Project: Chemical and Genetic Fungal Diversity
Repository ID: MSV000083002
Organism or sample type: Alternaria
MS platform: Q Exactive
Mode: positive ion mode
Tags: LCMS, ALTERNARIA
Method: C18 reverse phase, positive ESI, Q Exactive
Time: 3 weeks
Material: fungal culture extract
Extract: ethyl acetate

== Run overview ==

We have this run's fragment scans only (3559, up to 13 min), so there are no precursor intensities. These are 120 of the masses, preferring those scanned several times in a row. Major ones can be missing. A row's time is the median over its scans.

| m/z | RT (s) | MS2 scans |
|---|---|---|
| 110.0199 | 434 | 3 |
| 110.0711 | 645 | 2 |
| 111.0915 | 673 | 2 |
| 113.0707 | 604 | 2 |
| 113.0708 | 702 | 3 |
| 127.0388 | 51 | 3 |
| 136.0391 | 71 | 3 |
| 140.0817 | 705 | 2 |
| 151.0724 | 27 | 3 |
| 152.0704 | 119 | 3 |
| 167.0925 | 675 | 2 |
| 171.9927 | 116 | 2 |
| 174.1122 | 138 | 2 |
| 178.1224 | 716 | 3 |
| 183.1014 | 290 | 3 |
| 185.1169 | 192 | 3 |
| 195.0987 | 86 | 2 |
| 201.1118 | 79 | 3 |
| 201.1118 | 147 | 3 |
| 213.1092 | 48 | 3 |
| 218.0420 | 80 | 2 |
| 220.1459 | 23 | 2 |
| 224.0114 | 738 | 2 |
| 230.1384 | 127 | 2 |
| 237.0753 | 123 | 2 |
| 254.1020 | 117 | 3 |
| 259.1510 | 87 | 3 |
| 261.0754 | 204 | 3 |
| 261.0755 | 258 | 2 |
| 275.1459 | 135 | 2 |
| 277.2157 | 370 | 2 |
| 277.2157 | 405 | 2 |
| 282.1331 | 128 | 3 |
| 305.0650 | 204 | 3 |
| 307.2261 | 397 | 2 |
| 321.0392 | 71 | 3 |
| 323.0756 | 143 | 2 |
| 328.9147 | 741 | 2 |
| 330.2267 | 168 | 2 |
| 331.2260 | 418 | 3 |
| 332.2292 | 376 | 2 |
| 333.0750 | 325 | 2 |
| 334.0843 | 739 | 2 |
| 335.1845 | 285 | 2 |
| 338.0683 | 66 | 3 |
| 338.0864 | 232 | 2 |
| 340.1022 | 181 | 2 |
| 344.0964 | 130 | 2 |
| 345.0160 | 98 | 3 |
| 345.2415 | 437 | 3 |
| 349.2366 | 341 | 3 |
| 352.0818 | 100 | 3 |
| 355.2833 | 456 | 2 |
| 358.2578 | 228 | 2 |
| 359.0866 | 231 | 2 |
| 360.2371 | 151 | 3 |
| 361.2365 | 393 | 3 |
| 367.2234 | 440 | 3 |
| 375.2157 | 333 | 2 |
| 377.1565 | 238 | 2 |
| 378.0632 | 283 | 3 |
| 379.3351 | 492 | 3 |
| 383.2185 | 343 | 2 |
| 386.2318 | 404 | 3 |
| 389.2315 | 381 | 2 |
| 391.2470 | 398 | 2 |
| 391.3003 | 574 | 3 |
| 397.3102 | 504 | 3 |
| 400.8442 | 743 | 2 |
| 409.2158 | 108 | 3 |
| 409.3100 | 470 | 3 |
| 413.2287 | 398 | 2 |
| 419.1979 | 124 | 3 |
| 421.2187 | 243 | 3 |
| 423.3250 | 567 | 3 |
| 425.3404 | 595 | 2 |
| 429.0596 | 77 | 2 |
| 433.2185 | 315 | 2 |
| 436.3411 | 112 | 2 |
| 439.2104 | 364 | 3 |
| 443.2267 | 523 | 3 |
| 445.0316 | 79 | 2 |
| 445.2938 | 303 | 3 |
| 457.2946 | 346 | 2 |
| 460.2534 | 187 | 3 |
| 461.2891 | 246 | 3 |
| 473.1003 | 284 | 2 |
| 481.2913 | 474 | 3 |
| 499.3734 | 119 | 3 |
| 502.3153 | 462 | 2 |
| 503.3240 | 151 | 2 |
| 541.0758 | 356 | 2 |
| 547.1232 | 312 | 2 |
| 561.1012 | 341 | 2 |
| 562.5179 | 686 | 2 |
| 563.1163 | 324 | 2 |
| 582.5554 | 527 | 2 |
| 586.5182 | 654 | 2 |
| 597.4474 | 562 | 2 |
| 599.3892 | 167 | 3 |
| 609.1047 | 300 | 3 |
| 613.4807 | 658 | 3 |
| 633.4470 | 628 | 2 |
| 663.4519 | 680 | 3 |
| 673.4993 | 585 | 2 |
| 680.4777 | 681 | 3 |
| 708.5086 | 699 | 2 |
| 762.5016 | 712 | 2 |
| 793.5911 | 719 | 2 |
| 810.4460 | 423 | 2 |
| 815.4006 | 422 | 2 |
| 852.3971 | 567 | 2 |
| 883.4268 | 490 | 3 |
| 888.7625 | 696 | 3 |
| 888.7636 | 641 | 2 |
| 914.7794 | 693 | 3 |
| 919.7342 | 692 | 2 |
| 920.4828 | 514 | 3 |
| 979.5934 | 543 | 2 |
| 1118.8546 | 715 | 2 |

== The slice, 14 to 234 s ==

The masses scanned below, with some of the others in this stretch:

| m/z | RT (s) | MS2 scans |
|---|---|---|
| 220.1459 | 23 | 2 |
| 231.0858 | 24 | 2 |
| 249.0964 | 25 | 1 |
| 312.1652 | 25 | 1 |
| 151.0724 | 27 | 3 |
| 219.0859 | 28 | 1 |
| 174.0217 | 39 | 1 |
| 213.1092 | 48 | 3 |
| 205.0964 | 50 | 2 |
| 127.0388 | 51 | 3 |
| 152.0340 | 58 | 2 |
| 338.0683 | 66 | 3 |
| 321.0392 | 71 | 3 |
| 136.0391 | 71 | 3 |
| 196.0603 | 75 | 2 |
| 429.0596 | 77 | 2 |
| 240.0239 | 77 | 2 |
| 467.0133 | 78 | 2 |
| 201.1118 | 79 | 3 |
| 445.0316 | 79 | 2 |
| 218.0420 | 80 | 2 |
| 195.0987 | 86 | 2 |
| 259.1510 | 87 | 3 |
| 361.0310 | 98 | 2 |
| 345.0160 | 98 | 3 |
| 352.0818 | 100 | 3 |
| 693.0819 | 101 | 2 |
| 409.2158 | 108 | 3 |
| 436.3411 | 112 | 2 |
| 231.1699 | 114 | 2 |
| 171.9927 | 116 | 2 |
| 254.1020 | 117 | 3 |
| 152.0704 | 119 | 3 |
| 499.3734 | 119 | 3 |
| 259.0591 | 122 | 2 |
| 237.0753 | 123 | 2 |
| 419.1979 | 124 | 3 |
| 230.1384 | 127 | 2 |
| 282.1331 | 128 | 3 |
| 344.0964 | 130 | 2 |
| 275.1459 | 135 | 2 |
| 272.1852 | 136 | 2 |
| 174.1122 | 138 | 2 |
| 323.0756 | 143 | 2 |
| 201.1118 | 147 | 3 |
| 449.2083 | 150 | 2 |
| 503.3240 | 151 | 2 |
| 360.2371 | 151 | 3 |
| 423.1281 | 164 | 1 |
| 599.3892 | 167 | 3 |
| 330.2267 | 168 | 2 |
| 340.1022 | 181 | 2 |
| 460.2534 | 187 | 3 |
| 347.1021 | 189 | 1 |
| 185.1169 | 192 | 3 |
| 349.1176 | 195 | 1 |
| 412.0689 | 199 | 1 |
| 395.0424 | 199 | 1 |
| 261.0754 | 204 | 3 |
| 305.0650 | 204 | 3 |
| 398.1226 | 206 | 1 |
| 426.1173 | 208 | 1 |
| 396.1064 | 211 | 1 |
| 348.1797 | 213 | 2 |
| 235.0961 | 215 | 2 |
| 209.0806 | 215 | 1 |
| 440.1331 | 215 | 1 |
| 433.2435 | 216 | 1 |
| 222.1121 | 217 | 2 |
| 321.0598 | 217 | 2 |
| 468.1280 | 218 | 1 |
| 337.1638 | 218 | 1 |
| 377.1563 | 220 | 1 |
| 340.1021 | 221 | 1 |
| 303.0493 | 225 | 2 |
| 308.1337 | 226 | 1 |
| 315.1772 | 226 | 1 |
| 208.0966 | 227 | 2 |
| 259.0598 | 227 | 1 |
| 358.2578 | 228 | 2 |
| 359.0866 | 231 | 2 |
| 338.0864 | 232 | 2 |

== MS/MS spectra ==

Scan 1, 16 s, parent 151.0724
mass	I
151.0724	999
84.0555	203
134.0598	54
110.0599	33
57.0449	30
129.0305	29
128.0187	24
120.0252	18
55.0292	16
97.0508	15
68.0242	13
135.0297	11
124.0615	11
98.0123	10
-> The ion is C5H7N6+. May be an in-source fragment. (p = 0.95).
Peaks:
- 55.0292 C2H3N2+ loss of C3H4N4
- 57.0449 C2H5N2+ loss of C3H2N4
- 84.0555 C3H6N3+ loss of C2HN3
- 151.0724 precursor

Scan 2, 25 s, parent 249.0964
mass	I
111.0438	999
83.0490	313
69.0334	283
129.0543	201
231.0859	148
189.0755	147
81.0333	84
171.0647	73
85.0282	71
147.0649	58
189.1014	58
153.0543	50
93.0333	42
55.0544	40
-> Likely formula C10H16O7 ([M+H]+, ion C10H17O7+). (p = 0.98).
Peaks:
- 55.0544 C4H7+
- 69.0334 C4H5O+
- 81.0333 C5H5O+
- 83.0490 C5H7O+
- 85.0282 C4H5O2+
- 93.0333 C6H5O+
- 111.0438 C6H7O2+
- 129.0543 C6H9O3+
- 147.0649 C6H11O4+
- 153.0543 C8H9O3+
- 171.0647 C8H11O4+ loss of C2H6O3
- 189.0755 C8H13O5+ loss of C2H4O2
- 231.0859 C10H15O6+ loss of H2O

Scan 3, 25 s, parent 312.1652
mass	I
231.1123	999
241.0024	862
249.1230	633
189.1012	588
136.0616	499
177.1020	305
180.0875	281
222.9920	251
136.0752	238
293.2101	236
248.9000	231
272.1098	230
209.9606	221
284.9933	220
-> Small ions: 136.0616 C5H6N5+.

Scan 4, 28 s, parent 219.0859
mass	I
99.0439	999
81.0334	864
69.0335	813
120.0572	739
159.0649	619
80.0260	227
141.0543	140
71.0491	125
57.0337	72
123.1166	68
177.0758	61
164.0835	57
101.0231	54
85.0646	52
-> Likely formula C9H14O6 ([M+H]+, ion C9H15O6+). (p = 0.96).
Peaks:
- 57.0337 C3H5O+
- 69.0335 C4H5O+
- 71.0491 C4H7O+
- 80.0260 C5H4O+•
- 81.0334 C5H5O+
- 85.0646 C5H9O+
- 99.0439 C5H7O2+
- 101.0231 C4H5O3+
- 120.0572 C8H8O+•
- 141.0543 C7H9O3+ loss of C2H6O3
- 159.0649 C7H11O4+ loss of C2H4O2
- 177.0758 C7H13O5+ loss of C2H2O

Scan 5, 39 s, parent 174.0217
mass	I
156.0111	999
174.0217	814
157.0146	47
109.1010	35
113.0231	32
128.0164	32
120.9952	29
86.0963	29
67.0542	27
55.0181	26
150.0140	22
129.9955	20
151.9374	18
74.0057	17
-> The ion is C6H8NO3S+. (p = 0.95).
Peaks:
- 156.0111 C6H6NO2S+ loss of H2O
- 174.0217 precursor

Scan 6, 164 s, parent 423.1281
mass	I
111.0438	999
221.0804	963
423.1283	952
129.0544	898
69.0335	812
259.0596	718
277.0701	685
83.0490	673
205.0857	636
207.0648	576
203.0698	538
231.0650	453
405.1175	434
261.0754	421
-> Best formula C20H22O10 as [M+H]+; not identified further.
Peaks:
- 69.0335 C4H5O+
- 83.0490 C5H7O+
- 111.0438 C6H7O2+
- 129.0544 C6H9O3+
- 203.0698 C12H11O3+
- 205.0857 C12H13O3+
- 207.0648 C11H11O4+
- 221.0804 C12H13O4+
- 231.0650 C13H11O4+
- 259.0596 C14H11O5+
- 261.0754 C14H13O5+
- 277.0701 C14H13O6+
- 405.1175 C20H21O9+ loss of H2O
- 423.1283 precursor

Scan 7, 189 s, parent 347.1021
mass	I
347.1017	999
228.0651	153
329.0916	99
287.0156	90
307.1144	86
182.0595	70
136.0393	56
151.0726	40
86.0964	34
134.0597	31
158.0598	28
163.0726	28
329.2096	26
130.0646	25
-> Ion formula probably C20H15N2O4+.

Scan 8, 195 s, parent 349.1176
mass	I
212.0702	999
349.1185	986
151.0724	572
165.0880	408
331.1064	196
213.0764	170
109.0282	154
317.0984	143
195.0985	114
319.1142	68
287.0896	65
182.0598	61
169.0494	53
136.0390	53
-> Likely formula C20H16N2O4 ([M+H]+, ion C20H17N2O4+).

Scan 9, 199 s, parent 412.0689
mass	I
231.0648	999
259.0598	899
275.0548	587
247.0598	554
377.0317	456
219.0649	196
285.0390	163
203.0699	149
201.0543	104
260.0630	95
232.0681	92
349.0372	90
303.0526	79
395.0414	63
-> Likely formula C17H14O9S ([M+NH4]+, ion C17H18NO9S+). (p = 0.93).
Peaks:
- 201.0543 C12H9O3+
- 203.0699 C12H11O3+
- 219.0649 C12H11O4+
- 231.0648 C13H11O4+
- 247.0598 C13H11O5+
- 259.0598 C14H11O5+
- 275.0548 C14H11O6+
- 285.0390 C15H9O6+
- 303.0526 C12H15O7S+
- 349.0372 C16H13O7S+ loss of CH5NO2
- 377.0317 C17H13O8S+ loss of H2O + NH3
- 395.0414 C17H15O9S+ loss of NH3

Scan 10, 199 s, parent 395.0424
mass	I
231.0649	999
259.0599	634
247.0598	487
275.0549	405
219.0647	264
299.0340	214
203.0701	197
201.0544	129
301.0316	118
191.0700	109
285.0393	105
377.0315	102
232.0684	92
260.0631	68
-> Elutes with scan 9, and together they fit one molecule, C17H14O9S, as [M+NH4]+ there and [M+H]+ here. The ion is then C17H15O9S+.
Peaks:
- 191.0700 C11H11O3+
- 201.0544 C12H9O3+
- 203.0701 C12H11O3+
- 219.0647 C12H11O4+
- 231.0649 C13H11O4+
- 247.0598 C13H11O5+
- 259.0599 C14H11O5+
- 275.0549 C14H11O6+
- 285.0393 C15H9O6+
- 377.0315 C17H13O8S+ loss of H2O

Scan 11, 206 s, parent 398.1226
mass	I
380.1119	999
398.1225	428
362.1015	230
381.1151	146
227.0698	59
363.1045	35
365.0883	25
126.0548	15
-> Ion formula probably C21H20NO7+. (p = 0.80).
Peaks:
- 227.0698 C14H11O3+
- 362.1015 C21H16NO5+ loss of 2 H2O
- 380.1119 C21H18NO6+ loss of H2O
- 398.1225 precursor

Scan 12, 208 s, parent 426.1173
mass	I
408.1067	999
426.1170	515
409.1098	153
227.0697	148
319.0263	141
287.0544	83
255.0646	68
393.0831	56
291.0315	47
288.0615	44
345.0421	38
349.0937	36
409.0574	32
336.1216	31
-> Ion formula probably C22H20NO8+. (p = 0.77).
Peaks:
- 227.0697 C14H11O3+
- 255.0646 C15H11O4+
- 287.0544 C15H11O6+
- 408.1067 C22H18NO7+ loss of H2O
- 426.1170 precursor

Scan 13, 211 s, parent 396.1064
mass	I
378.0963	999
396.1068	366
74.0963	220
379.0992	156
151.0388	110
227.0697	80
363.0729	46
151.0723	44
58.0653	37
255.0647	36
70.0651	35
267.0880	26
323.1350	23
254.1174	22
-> Level 4: C21H17NO7 | [M+H]+.
Peaks:
- 151.0388 C8H7O3+
- 227.0697 C14H11O3+
- 378.0963 C21H16NO6+ loss of H2O
- 396.1068 precursor

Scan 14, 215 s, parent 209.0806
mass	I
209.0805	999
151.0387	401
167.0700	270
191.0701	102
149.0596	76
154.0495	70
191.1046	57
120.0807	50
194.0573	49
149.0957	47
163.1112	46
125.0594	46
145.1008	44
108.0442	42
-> Formula only (level 4): ion C11H13O4+; adduct uncertain.
Peaks:
- 125.0594 C7H9O2+ loss of C4H4O2
- 149.0596 C9H9O2+ loss of C2H4O2
- 151.0387 C8H7O3+ loss of C3H6O
- 167.0700 C9H11O3+ loss of C2H2O
- 191.0701 C11H11O3+ loss of H2O
- 194.0573 C10H10O4+•
- 209.0805 precursor

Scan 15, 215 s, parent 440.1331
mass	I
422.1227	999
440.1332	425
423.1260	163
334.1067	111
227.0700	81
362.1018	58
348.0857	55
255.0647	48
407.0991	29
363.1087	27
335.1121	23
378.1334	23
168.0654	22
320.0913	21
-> Ion formula probably C23H22NO8+. (p = 0.65).
Peaks:
- 227.0700 C14H11O3+
- 255.0647 C15H11O4+
- 334.1067 C20H16NO4+
- 348.0857 C20H14NO5+ loss of C3H8O3
- 362.1018 C21H16NO5+ loss of C2H6O3
- 422.1227 C23H20NO7+ loss of H2O
- 440.1332 precursor

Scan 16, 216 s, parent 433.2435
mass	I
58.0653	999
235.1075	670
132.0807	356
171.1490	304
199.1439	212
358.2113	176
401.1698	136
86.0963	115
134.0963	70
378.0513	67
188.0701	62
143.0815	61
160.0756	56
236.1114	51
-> Likely formula C22H32N4O5 ([M+H]+, ion C22H33N4O5+). (p = 0.92).
Peaks:
- 58.0653 C3H8N+
- 86.0963 C5H12N+
- 132.0807 C9H10N+
- 134.0963 C9H12N+
- 143.0815 C6H11N2O2+
- 160.0756 C10H10NO+
- 171.1490 C9H19N2O+
- 188.0701 C11H10NO2+
- 199.1439 C10H19N2O2+
- 235.1075 C12H15N2O3+
- 358.2113 C20H28N3O3+ loss of C2H5NO2

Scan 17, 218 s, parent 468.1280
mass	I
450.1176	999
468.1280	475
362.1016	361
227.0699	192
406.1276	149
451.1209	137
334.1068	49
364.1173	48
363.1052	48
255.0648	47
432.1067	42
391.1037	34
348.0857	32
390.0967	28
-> The ion is C24H22NO9+. (p = 0.96).
Peaks:
- 227.0699 C14H11O3+
- 255.0648 C15H11O4+
- 334.1068 C20H16NO4+
- 362.1016 C21H16NO5+
- 364.1173 C21H18NO5+
- 406.1276 C23H20NO6+ loss of CH2O3
- 432.1067 C24H18NO7+ loss of 2 H2O
- 450.1176 C24H20NO8+ loss of H2O
- 468.1280 precursor

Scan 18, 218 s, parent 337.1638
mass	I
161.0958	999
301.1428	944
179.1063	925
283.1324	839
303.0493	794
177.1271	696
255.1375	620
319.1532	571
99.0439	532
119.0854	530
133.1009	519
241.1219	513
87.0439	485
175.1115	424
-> The ion is C18H25O6+. (p = 0.97).
Peaks:
- 87.0439 C4H7O2+
- 99.0439 C5H7O2+
- 119.0854 C9H11+
- 133.1009 C10H13+
- 161.0958 C11H13O+
- 175.1115 C12H15O+
- 177.1271 C12H17O+
- 179.1063 C11H15O2+
- 241.1219 C16H17O2+
- 255.1375 C17H19O2+
- 283.1324 C18H19O3+ loss of 3 H2O
- 301.1428 C18H21O4+ loss of 2 H2O
- 319.1532 C18H23O5+ loss of H2O

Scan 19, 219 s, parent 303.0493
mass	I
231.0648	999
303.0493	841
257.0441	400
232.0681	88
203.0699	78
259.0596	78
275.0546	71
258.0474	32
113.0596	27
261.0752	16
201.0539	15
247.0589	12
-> The ion is C15H11O7+. (p = 1.00).
Peaks:
- 203.0699 C12H11O3+ loss of C3O4
- 231.0648 C13H11O4+ loss of C2O3
- 257.0441 C14H9O5+ loss of CH2O2
- 259.0596 C14H11O5+ loss of CO2
- 275.0546 C14H11O6+ loss of CO
- 303.0493 precursor

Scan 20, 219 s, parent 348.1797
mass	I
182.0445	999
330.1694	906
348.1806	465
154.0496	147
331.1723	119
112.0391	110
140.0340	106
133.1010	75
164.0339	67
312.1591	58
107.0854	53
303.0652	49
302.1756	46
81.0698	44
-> Likely formula C19H25NO5 ([M+H]+, ion C19H26NO5+). (p = 0.98).
Peaks:
- 81.0698 C6H9+
- 107.0854 C8H11+
- 112.0391 C5H6NO2+
- 133.1010 C10H13+
- 140.0340 C6H6NO3+
- 154.0496 C7H8NO3+
- 164.0339 C8H6NO3+
- 182.0445 C8H8NO4+
- 312.1591 C19H22NO3+ loss of 2 H2O
- 330.1694 C19H24NO4+ loss of H2O
- 348.1806 precursor

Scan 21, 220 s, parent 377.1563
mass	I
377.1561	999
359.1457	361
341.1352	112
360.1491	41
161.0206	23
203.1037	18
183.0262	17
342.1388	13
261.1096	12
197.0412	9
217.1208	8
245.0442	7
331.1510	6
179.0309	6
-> Likely formula C18H26O7 ([M+Na]+, ion C18H26NaO7+). (p = 0.95).
Peaks:
- 161.0206 C7H6NaO3+
- 183.0262 C6H8NaO5+
- 203.1037 C11H16NaO2+
- 359.1457 C18H24NaO6+ loss of H2O
- 377.1561 precursor

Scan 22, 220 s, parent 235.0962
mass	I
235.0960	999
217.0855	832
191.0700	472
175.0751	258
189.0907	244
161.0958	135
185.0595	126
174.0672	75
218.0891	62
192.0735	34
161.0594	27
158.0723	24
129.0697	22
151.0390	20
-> Likely formula C13H14O4 ([M+H]+, ion C13H15O4+). (p = 0.83).
Peaks:
- 161.0958 C11H13O+ loss of C2H2O3
- 175.0751 C11H11O2+ loss of C2H4O2
- 185.0595 C12H9O2+
- 189.0907 C12H13O2+ loss of CH2O2
- 191.0700 C11H11O3+ loss of C2H4O
- 217.0855 C13H13O3+ loss of H2O
- 235.0960 precursor

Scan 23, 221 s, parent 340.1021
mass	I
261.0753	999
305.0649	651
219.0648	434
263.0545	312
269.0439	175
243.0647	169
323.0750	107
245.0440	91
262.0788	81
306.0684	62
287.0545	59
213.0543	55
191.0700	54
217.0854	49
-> The ion is C15H18NO8+. (p = 1.00).
Peaks:
- 191.0700 C11H11O3+
- 213.0543 C13H9O3+
- 217.0854 C13H13O3+
- 219.0648 C12H11O4+
- 243.0647 C14H11O4+
- 245.0440 C13H9O5+
- 261.0753 C14H13O5+ loss of CH5NO3
- 263.0545 C13H11O6+ loss of C2H7NO2
- 269.0439 C15H9O5+
- 287.0545 C15H11O6+ loss of 2 H2O + NH3
- 305.0649 C15H13O7+ loss of H2O + NH3
- 323.0750 C15H15O8+ loss of NH3

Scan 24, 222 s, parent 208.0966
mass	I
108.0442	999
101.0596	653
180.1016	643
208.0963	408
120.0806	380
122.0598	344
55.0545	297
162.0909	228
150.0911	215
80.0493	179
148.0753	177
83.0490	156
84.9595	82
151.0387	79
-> The ion is C11H14NO3+. (p = 0.99).
Peaks:
- 55.0545 C4H7+
- 80.0493 C5H6N+
- 83.0490 C5H7O+
- 101.0596 C5H9O2+
- 108.0442 C6H6NO+
- 120.0806 C8H10N+ loss of C3H4O3
- 122.0598 C7H8NO+ loss of C4H6O2
- 148.0753 C9H10NO+ loss of C2H4O2
- 150.0911 C9H12NO+ loss of C2H2O2
- 151.0387 C8H7O3+ loss of C3H7N
- 162.0909 C10H12NO+ loss of CH2O2
- 180.1016 C10H14NO2+ loss of CO
- 208.0963 precursor

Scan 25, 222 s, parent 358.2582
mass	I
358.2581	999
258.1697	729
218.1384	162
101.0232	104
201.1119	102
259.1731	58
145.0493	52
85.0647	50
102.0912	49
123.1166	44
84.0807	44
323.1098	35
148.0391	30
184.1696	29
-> Likely formula C19H35NO5 ([M+H]+, ion C19H36NO5+). (p = 0.99).
Candidates for C19H35NO5 [M+H]+, with the chance of each:
- CCCCOC(=O)CCC(=O)OCCN1C(C)(C)CC(O)CC1(C)C (in silico): 20%
- CC(C)COC(=O)CCC(=O)OCCN1C(C)(C)CC(O)CC1(C)C (in silico): 3%
- none of these: 77%
Peaks:
- 84.0807 C5H10N+
- 85.0647 C5H9O+
- 101.0232 C4H5O3+
- 102.0912 C5H12NO+
- 123.1166 C9H15+
- 145.0493 C6H9O4+
- 148.0391 C8H6NO2+
- 201.1119 C10H17O4+
- 218.1384 C10H20NO4+
- 258.1697 C13H24NO4+
- 358.2581 precursor

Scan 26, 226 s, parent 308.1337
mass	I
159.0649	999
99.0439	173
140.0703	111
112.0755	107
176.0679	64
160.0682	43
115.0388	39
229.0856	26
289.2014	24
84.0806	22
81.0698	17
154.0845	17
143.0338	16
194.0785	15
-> Likely formula C12H18O8 ([M+NH4]+, ion C12H22NO8+). (p = 0.96).
Peaks:
- 99.0439 C5H7O2+
- 159.0649 C7H11O4+

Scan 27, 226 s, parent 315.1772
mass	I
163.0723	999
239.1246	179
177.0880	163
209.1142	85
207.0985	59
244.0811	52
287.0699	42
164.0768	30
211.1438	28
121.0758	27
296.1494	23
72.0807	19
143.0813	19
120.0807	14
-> The ion is C12H23N6O4+. Another ion of the same compound would help confirm this. (p = 0.94).
Peaks:
- 163.0723 C6H7N6+
- 209.1142 C8H13N6O+
- 239.1246 C9H15N6O2+ loss of C3H8O2

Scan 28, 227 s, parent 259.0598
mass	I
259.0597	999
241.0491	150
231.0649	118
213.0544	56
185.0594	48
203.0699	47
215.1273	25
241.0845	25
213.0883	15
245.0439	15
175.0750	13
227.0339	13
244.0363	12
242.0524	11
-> The ion is C14H11O5+. (p = 1.00).
Peaks:
- 175.0750 C11H11O2+ loss of C3O3
- 185.0594 C12H9O2+ loss of C2H2O3
- 203.0699 C12H11O3+ loss of C2O2
- 213.0544 C13H9O3+ loss of CH2O2
- 227.0339 C13H7O4+ loss of CH4O
- 231.0649 C13H11O4+ loss of CO
- 241.0491 C14H9O4+ loss of H2O
- 245.0439 C13H9O5+ loss of CH2
- 259.0597 precursor

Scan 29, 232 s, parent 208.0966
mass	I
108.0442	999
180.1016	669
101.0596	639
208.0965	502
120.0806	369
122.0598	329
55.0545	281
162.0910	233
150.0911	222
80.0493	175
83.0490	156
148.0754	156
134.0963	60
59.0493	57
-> The ion is C11H14NO3+. (p = 0.99).
Candidates, with the chance of each:
- 5-[2-formyl-5-(hydroxymethyl)pyrrol-1-yl]pentanoic acid, O=Cc1ccc(CO)n1CCCCC(=O)O as [M+H-H2O]+ (in silico): 6%
- CC(C)C1C(=O)OCc2ccc(C=O)n21 as [M+H]+: 6%
- CC(CC(=O)O)Cn1c(C=O)ccc1CO as [M+H-H2O]+ (in silico): 3%
- none of these: 85%
Peaks:
- 55.0545 C4H7+
- 59.0493 C3H7O+
- 80.0493 C5H6N+
- 83.0490 C5H7O+
- 101.0596 C5H9O2+
- 108.0442 C6H6NO+
- 120.0806 C8H10N+ loss of C3H4O3
- 122.0598 C7H8NO+ loss of C4H6O2
- 134.0963 C9H12N+ loss of C2H2O3
- 148.0754 C9H10NO+ loss of C2H4O2
- 150.0911 C9H12NO+ loss of C2H2O2
- 162.0910 C10H12NO+ loss of CH2O2
- 180.1016 C10H14NO2+ loss of CO
- 208.0965 precursor

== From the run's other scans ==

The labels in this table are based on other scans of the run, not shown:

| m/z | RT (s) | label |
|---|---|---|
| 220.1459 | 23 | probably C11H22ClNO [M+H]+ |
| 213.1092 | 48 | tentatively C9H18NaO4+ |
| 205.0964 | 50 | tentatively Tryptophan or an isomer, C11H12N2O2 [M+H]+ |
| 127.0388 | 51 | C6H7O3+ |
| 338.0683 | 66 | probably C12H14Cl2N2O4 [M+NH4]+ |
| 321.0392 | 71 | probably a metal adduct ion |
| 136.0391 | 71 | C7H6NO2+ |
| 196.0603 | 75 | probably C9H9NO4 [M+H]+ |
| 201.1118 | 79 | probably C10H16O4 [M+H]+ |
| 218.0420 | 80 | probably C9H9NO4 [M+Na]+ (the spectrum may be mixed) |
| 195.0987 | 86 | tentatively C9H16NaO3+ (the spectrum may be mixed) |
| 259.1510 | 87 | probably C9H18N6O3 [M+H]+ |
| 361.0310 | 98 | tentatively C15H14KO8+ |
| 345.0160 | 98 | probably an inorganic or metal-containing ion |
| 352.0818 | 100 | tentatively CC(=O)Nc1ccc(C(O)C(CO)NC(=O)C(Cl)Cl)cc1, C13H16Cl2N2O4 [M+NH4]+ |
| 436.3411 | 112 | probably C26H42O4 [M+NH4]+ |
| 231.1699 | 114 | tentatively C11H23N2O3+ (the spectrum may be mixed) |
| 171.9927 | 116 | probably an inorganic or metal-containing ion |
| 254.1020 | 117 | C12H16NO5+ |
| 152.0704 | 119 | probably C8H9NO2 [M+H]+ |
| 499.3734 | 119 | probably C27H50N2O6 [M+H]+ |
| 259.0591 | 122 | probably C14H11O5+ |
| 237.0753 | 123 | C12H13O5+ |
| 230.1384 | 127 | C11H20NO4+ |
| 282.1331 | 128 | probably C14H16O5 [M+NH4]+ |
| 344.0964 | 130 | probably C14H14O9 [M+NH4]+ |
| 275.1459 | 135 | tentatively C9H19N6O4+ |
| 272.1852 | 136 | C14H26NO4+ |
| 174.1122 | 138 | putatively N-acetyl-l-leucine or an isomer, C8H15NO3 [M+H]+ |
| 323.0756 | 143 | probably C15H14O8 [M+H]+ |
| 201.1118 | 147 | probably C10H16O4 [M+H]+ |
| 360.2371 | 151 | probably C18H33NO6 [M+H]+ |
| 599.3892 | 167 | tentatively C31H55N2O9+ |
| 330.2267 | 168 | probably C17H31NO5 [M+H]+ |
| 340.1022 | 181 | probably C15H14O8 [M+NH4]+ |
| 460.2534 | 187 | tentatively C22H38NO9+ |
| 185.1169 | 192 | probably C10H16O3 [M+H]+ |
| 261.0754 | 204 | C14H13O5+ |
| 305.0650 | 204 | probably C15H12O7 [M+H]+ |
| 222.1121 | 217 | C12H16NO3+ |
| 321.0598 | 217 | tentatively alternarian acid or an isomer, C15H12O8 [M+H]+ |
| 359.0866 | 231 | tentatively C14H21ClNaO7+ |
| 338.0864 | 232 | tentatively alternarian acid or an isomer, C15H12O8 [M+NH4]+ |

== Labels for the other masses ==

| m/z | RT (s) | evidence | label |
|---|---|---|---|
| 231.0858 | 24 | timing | probably [M+H-H2O]+ of the molecule that gives 249.0964 (C10H16O7) |
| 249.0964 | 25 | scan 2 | probably C10H16O7 [M+H]+ |
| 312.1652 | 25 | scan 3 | unlabelled |
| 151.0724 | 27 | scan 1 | probably C5H7N6+ |
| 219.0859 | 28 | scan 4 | probably C9H14O6 [M+H]+ |
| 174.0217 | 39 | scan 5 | C6H8NO3S+ |
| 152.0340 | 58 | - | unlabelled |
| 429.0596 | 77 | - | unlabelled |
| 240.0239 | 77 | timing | probably [M+2Na-H]+ of the molecule that gives 196.0603 (C9H9NO4) |
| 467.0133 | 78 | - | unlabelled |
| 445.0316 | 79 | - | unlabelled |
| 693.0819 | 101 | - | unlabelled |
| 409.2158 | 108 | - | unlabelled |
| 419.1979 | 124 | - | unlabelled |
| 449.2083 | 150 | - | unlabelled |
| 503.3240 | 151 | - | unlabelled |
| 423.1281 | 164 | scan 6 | probably C20H22O10 [M+H]+ |
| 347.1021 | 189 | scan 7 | tentatively C20H15N2O4+ |
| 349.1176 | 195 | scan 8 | probably C20H16N2O4 [M+H]+ |
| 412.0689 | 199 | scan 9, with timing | probably [M+NH4]+ of the molecule that gives 395.0424 (C17H14O9S) |
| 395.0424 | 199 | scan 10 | probably C17H14O9S [M+H]+ |
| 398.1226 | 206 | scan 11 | tentatively C21H20NO7+ |
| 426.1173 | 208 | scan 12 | tentatively C22H20NO8+ |
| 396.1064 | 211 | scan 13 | probably C21H17NO7 [M+H]+ |
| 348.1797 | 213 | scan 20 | probably C19H25NO5 [M+H]+ |
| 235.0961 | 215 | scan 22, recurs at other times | probably C13H14O4 [M+H]+ (perhaps background, or a peak's tail) |
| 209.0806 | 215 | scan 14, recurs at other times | C11H13O4+ (perhaps background, or a peak's tail) |
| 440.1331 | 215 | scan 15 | tentatively C23H22NO8+ |
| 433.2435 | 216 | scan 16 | probably C22H32N4O5 [M+H]+ |
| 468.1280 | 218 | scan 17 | C24H22NO9+ |
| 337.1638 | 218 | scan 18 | C18H25O6+ |
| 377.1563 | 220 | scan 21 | probably C18H26O7 [M+Na]+ |
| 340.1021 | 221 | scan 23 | C15H18NO8+ |
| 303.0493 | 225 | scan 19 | C15H11O7+ |
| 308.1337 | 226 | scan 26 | probably C12H18O8 [M+NH4]+ |
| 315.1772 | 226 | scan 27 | probably C12H23N6O4+ |
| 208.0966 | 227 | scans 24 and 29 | C11H14NO3+ |
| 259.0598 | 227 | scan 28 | C14H11O5+ |
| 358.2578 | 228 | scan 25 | probably C19H35NO5 [M+H]+ |

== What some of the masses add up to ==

- At 25 s, 2 masses probably come from one molecule, C10H16O7: 249.0964 [M+H]+ and 231.0858 [M+H-H2O]+.
- At 75 s, 2 masses probably come from one molecule, C9H9NO4: 196.0603 [M+H]+ and 240.0239 [M+2Na-H]+.
- At 199 s, 2 masses probably come from one molecule, C17H14O9S: 395.0424 [M+H]+ and 412.0689 [M+NH4]+.